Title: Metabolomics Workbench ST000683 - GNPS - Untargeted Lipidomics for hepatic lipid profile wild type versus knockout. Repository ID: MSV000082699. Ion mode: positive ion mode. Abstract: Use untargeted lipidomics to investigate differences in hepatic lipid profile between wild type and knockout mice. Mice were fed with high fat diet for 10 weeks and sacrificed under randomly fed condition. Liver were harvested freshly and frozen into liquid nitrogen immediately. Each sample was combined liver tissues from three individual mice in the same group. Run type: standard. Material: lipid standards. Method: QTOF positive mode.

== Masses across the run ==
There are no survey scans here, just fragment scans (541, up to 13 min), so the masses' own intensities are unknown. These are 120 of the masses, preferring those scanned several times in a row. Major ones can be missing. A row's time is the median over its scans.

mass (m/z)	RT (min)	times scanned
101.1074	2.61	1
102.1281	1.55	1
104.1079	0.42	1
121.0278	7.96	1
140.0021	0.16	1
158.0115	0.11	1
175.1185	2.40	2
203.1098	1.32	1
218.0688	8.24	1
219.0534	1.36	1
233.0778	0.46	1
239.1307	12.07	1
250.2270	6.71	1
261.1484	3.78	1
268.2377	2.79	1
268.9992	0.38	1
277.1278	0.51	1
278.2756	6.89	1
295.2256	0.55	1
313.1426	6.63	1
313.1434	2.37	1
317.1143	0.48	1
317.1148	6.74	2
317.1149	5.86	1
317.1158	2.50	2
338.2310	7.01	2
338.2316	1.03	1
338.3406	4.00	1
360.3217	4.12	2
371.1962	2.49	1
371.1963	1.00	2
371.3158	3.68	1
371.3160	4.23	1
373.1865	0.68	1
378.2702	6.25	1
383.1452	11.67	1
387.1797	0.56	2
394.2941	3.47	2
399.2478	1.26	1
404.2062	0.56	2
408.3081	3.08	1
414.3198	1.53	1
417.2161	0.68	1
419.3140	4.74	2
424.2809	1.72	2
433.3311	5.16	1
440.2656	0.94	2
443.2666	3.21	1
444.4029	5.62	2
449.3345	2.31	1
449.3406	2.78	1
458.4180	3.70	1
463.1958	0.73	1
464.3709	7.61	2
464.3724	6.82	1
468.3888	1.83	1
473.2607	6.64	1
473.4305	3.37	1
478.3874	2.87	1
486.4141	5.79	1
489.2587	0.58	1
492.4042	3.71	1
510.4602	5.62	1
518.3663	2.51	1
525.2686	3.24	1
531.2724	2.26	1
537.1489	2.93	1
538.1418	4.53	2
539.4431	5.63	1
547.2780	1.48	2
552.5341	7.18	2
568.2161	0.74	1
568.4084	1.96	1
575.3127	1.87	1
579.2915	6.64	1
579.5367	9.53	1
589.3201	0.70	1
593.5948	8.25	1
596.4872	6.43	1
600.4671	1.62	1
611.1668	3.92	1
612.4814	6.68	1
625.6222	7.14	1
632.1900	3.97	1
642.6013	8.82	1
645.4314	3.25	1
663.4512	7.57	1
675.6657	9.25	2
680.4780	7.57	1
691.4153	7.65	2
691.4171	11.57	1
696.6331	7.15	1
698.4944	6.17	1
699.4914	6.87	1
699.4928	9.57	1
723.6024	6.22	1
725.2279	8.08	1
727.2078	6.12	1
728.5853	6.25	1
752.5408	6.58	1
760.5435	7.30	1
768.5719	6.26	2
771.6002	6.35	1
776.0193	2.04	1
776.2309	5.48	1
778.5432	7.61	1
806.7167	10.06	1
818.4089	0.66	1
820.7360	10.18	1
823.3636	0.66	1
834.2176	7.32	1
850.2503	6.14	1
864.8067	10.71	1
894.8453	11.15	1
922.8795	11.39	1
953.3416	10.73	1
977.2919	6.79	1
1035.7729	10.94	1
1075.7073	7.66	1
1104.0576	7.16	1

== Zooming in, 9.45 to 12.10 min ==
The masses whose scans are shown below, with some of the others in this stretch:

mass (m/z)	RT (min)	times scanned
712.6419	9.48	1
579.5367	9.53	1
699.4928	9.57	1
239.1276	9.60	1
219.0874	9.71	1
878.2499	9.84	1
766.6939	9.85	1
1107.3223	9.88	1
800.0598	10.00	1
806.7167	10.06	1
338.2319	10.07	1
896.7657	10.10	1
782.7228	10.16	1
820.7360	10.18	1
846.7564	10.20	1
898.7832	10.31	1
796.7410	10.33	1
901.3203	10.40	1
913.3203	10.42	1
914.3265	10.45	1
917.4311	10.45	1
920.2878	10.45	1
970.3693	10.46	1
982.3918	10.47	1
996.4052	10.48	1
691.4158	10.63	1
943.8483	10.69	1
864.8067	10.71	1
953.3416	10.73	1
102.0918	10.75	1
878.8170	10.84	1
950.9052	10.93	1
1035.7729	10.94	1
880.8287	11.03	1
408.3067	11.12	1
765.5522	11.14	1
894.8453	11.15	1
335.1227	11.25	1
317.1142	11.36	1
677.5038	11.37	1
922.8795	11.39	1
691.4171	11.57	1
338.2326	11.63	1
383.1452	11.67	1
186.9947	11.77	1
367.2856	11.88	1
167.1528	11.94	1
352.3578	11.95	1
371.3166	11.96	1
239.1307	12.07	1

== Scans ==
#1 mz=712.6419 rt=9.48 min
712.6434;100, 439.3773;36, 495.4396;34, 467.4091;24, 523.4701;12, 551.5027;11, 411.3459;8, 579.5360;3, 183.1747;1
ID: Lipid: TG 40:0 (C43H82O6, [M+NH4]+).
Peak assignments: 411.3459 = C25H47O4+; 439.3773 = C27H51O4+; 467.4091 = C29H55O4+; 495.4396 = C31H59O4+; 523.4701 = C33H63O4+ loss of C10H23NO2; 551.5027 = C35H67O4+ loss of C8H19NO2; 712.6434 = C43H86NO6+ (precursor)

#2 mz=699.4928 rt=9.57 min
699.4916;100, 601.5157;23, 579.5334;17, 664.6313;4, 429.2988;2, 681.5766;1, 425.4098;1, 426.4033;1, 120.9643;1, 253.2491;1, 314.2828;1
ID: C37H73NaO8P+; most likely C37H73O8P as [M+Na]+. No structure assigned. Likely class: Glycerophospholipids.
Peak assignments: 429.2988 = C20H46O7P+; 579.5334 = C35H72NaO4+ loss of C2HO4P; 601.5157 = C37H70NaO4+ loss of H3PO4; 699.4916 = C37H73NaO8P+ (precursor)

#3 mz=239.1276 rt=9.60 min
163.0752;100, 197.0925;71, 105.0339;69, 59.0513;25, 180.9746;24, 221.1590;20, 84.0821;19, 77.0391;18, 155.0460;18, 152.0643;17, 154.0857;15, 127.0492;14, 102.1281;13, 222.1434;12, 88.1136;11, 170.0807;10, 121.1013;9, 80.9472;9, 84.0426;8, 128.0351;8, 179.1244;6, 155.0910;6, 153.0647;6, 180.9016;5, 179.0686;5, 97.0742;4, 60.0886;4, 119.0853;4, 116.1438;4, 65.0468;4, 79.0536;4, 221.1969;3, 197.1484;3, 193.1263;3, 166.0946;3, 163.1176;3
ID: Fragments with one fitting formula: 121.1013 C9H13+, 102.1281 C6H16N+, 77.0391 C6H5+. No confident formula. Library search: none.

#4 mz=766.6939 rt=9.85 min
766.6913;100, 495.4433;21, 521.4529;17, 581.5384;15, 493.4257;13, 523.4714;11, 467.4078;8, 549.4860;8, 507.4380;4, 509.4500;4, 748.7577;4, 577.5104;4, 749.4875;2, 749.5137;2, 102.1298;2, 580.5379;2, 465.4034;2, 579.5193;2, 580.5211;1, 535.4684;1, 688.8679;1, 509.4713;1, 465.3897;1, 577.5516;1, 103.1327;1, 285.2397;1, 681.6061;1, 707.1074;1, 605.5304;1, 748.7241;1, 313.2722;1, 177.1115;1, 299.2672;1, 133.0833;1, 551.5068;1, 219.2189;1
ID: Ion formula C47H92NO6+; adduct and structure open. Likely class: Glycerolipids.
Peak assignments: 285.2397 = C17H33O3+; 465.3897 = C29H53O4+; 467.4078 = C29H55O4+; 493.4257 = C31H57O4+; 507.4380 = C32H59O4+; 521.4529 = C33H61O4+; 523.4714 = C33H63O4+; 535.4684 = C34H63O4+; 549.4860 = C35H65O4+; 577.5516 = C38H73O3+ loss of C9H19NO3; 766.6913 = C47H92NO6+ (precursor)

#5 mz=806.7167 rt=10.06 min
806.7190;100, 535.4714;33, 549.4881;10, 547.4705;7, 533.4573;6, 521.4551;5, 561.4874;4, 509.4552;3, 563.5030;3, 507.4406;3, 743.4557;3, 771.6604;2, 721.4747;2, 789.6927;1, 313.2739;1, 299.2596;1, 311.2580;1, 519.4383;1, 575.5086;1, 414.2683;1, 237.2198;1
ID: C50H96NO6+; most likely C50H92O6 as [M+NH4]+. No structure assigned. Likely class: Glycerolipids.
Peak assignments: 507.4406 = C32H59O4+; 509.4552 = C32H61O4+; 521.4551 = C33H61O4+; 533.4573 = C34H61O4+; 535.4714 = C34H63O4+; 547.4705 = C35H63O4+; 549.4881 = C35H65O4+; 561.4874 = C36H65O4+; 563.5030 = C36H67O4+; 789.6927 = C50H93O6+ loss of NH3; 806.7190 = C50H96NO6+ (precursor)

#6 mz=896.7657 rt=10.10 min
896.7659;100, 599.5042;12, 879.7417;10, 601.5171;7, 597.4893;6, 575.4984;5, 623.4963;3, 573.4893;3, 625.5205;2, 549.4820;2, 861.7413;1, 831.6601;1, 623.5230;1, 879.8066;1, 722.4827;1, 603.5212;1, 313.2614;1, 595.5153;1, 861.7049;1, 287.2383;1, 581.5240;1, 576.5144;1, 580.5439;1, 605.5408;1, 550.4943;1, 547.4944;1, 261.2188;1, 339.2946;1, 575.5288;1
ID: [M+NH4]+ of TG 54:6, C57H98O6 (rule-based lipid annotation). Only the total of carbons and double bonds is known.
Peak assignments: 261.2188 = C18H29O+; 573.4893 = C37H65O4+; 575.4984 = C37H67O4+; 580.5439 = C40H70NO+; 581.5240 = C40H69O2+; 597.4893 = C39H65O4+; 599.5042 = C39H67O4+; 601.5171 = C39H69O4+; 623.5230 = C38H71O6+; 625.5205 = C41H69O4+; 879.7417 = C57H99O6+ loss of NH3; 896.7659 = C57H102NO6+ (precursor)

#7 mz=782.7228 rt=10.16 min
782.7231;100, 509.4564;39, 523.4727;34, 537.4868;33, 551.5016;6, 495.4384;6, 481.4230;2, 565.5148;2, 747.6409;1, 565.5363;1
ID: Level 3: TG 45:0 | C48H92O6 | [M+NH4]+.
Peak assignments: 481.4230 = C30H57O4+; 495.4384 = C31H59O4+; 509.4564 = C32H61O4+; 523.4727 = C33H63O4+; 537.4868 = C34H65O4+; 551.5016 = C35H67O4+; 565.5148 = C36H69O4+; 782.7231 = C48H96NO6+ (precursor)

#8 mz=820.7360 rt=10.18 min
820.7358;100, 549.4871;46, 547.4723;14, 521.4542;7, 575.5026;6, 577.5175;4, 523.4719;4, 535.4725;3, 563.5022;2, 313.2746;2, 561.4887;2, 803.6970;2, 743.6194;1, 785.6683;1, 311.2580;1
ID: Lipid: TG 48:2 (C51H94O6, [M+NH4]+).
Peak assignments: 313.2746 = C19H37O3+; 521.4542 = C33H61O4+; 523.4719 = C33H63O4+; 535.4725 = C34H63O4+; 547.4723 = C35H63O4+; 549.4871 = C35H65O4+; 561.4887 = C36H65O4+; 563.5022 = C36H67O4+; 575.5026 = C37H67O4+; 577.5175 = C37H69O4+; 820.7358 = C51H98NO6+ (precursor)

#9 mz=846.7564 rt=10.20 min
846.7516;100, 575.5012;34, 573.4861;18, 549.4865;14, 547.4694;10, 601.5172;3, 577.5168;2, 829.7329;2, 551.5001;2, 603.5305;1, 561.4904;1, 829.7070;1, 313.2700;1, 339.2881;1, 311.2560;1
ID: Lipid: TG 50:3 (C53H96O6, [M+NH4]+).
Peak assignments: 547.4694 = C35H63O4+; 549.4865 = C35H65O4+; 551.5001 = C35H67O4+; 573.4861 = C37H65O4+; 575.5012 = C37H67O4+; 577.5168 = C37H69O4+; 601.5172 = C39H69O4+; 603.5305 = C39H71O4+; 846.7516 = C53H100NO6+ (precursor)

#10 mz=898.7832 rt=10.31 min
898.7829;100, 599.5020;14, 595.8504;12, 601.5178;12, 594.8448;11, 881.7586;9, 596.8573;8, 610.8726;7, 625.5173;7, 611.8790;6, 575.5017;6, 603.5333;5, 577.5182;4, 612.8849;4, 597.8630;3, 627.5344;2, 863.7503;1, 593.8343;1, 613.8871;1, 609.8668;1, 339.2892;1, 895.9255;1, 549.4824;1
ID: Lipid: TG 54:5 (C57H100O6, [M+NH4]+).
Peak assignments: 575.5017 = C37H67O4+; 577.5182 = C37H69O4+; 599.5020 = C39H67O4+; 601.5178 = C39H69O4+; 603.5333 = C39H71O4+; 625.5173 = C41H69O4+; 627.5344 = C41H71O4+; 863.7503 = C57H99O5+ loss of H2O + NH3; 881.7586 = C57H101O6+ loss of NH3; 898.7829 = C57H104NO6+ (precursor)

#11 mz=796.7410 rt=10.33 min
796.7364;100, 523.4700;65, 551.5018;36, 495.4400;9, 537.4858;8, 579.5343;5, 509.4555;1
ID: [M+NH4]+ of TG 46:0, C49H94O6 (rule-based lipid annotation).
Peak assignments: 495.4400 = C31H59O4+; 523.4700 = C33H63O4+; 537.4858 = C34H65O4+; 551.5018 = C35H67O4+; 579.5343 = C37H71O4+; 796.7364 = C49H98NO6+ (precursor)

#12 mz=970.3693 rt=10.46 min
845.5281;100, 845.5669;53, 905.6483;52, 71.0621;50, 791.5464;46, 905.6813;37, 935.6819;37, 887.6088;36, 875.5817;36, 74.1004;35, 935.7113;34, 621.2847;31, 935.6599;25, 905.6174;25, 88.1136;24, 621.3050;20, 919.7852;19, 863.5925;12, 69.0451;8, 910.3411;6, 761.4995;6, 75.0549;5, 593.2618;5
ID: Fragments with one fitting formula: 75.0549 C2H7N2O+, 69.0451 C3H5N2+. No confident formula. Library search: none.

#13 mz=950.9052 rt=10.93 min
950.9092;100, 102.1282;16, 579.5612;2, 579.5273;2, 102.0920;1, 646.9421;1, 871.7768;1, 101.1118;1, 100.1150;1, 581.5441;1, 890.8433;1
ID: Ion formula probably C60H120NO6+. A better scan would help confirm this.

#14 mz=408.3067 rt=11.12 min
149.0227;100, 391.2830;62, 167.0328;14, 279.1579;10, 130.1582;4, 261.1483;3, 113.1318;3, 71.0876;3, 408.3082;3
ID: C24H42NO4+; most likely C24H38O4 as [M+NH4]+. No structure assigned. Likely class: Benzene and substituted derivatives.
Peak assignments: 149.0227 = C8H5O3+; 167.0328 = C8H7O4+; 279.1579 = C16H23O4+ loss of C8H19N; 391.2830 = C24H39O4+ loss of NH3; 408.3082 = C24H42NO4+ (precursor)

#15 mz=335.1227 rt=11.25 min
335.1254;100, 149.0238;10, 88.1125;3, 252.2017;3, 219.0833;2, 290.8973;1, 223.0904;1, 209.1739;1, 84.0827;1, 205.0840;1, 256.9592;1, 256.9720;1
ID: Fragments with one fitting formula: 88.1125 C5H14N+. Candidate ion formulas, none certain: C16H19N2O6+, score 0.27. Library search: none.

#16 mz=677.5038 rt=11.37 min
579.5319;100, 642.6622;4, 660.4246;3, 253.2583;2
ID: Candidate ion formulas, none certain: C37H75O6P2+, score 0.14. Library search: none.

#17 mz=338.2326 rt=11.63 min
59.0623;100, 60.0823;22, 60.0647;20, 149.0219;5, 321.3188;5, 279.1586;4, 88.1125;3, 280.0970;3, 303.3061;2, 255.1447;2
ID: Ion formula probably C19H32NO4+. The call may need more than this one scan.

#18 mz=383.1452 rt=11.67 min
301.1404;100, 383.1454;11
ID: Candidate ion formulas, none certain: C17H23N2O8+, score 0.08. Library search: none.

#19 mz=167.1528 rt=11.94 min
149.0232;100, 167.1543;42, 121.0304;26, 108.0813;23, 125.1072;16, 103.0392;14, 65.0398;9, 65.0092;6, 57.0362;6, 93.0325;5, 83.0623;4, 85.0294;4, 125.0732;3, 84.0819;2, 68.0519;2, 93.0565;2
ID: Ion formula probably C10H19N2+. The call may need more than this one scan. Some main peaks are unassigned, so the spectrum may be mixed.

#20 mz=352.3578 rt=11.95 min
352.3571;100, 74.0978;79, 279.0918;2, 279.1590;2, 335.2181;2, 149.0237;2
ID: Ion formula probably C23H46NO+. A better scan would help confirm this.

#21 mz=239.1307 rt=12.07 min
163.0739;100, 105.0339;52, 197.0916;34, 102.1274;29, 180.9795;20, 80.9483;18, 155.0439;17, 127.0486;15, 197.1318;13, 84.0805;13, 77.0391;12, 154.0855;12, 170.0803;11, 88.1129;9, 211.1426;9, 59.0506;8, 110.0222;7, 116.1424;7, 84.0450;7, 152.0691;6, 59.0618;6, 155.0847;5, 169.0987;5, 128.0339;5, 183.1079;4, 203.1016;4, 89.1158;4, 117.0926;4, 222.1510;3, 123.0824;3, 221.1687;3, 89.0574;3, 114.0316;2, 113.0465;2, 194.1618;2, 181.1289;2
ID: Fragments with one fitting formula: 84.0805 C5H10N+, 77.0391 C6H5+. No confident formula. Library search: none.

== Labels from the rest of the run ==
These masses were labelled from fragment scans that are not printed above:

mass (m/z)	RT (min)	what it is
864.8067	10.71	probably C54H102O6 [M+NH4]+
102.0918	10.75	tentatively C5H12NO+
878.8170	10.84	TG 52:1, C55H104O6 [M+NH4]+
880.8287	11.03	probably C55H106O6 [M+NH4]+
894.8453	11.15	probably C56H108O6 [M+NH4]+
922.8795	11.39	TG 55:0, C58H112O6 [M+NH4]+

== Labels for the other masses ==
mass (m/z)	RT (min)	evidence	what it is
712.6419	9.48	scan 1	TG 40:0, C43H82O6 [M+NH4]+
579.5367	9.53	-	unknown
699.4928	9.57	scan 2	probably C37H73O8P [M+Na]+
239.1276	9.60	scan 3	unknown
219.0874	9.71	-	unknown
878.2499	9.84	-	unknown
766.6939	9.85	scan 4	C47H92NO6+
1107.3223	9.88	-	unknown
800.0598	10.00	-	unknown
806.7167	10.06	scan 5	probably C50H92O6 [M+NH4]+
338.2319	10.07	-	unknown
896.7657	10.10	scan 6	TG 54:6, C57H98O6 [M+NH4]+
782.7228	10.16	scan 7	TG 45:0, C48H92O6 [M+NH4]+
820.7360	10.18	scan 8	TG 48:2, C51H94O6 [M+NH4]+
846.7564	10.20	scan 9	TG 50:3, C53H96O6 [M+NH4]+
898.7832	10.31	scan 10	TG 54:5, C57H100O6 [M+NH4]+
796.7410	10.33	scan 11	TG 46:0, C49H94O6 [M+NH4]+
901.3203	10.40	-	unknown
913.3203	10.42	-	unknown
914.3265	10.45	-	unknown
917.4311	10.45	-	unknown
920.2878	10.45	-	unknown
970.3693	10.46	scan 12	unknown
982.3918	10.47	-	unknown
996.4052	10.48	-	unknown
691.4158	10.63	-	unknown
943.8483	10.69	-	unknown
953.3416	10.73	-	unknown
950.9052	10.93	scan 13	tentatively C60H120NO6+
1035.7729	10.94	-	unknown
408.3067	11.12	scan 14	probably C24H38O4 [M+NH4]+
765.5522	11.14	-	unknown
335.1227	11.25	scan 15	unknown
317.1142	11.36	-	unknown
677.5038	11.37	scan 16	unknown
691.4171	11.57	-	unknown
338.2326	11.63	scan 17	tentatively C19H32NO4+
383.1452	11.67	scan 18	unknown
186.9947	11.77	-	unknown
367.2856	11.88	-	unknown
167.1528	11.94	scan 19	tentatively C10H19N2+ (the spectrum may be mixed)
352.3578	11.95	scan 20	tentatively C23H46NO+
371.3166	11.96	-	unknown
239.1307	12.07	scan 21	unknown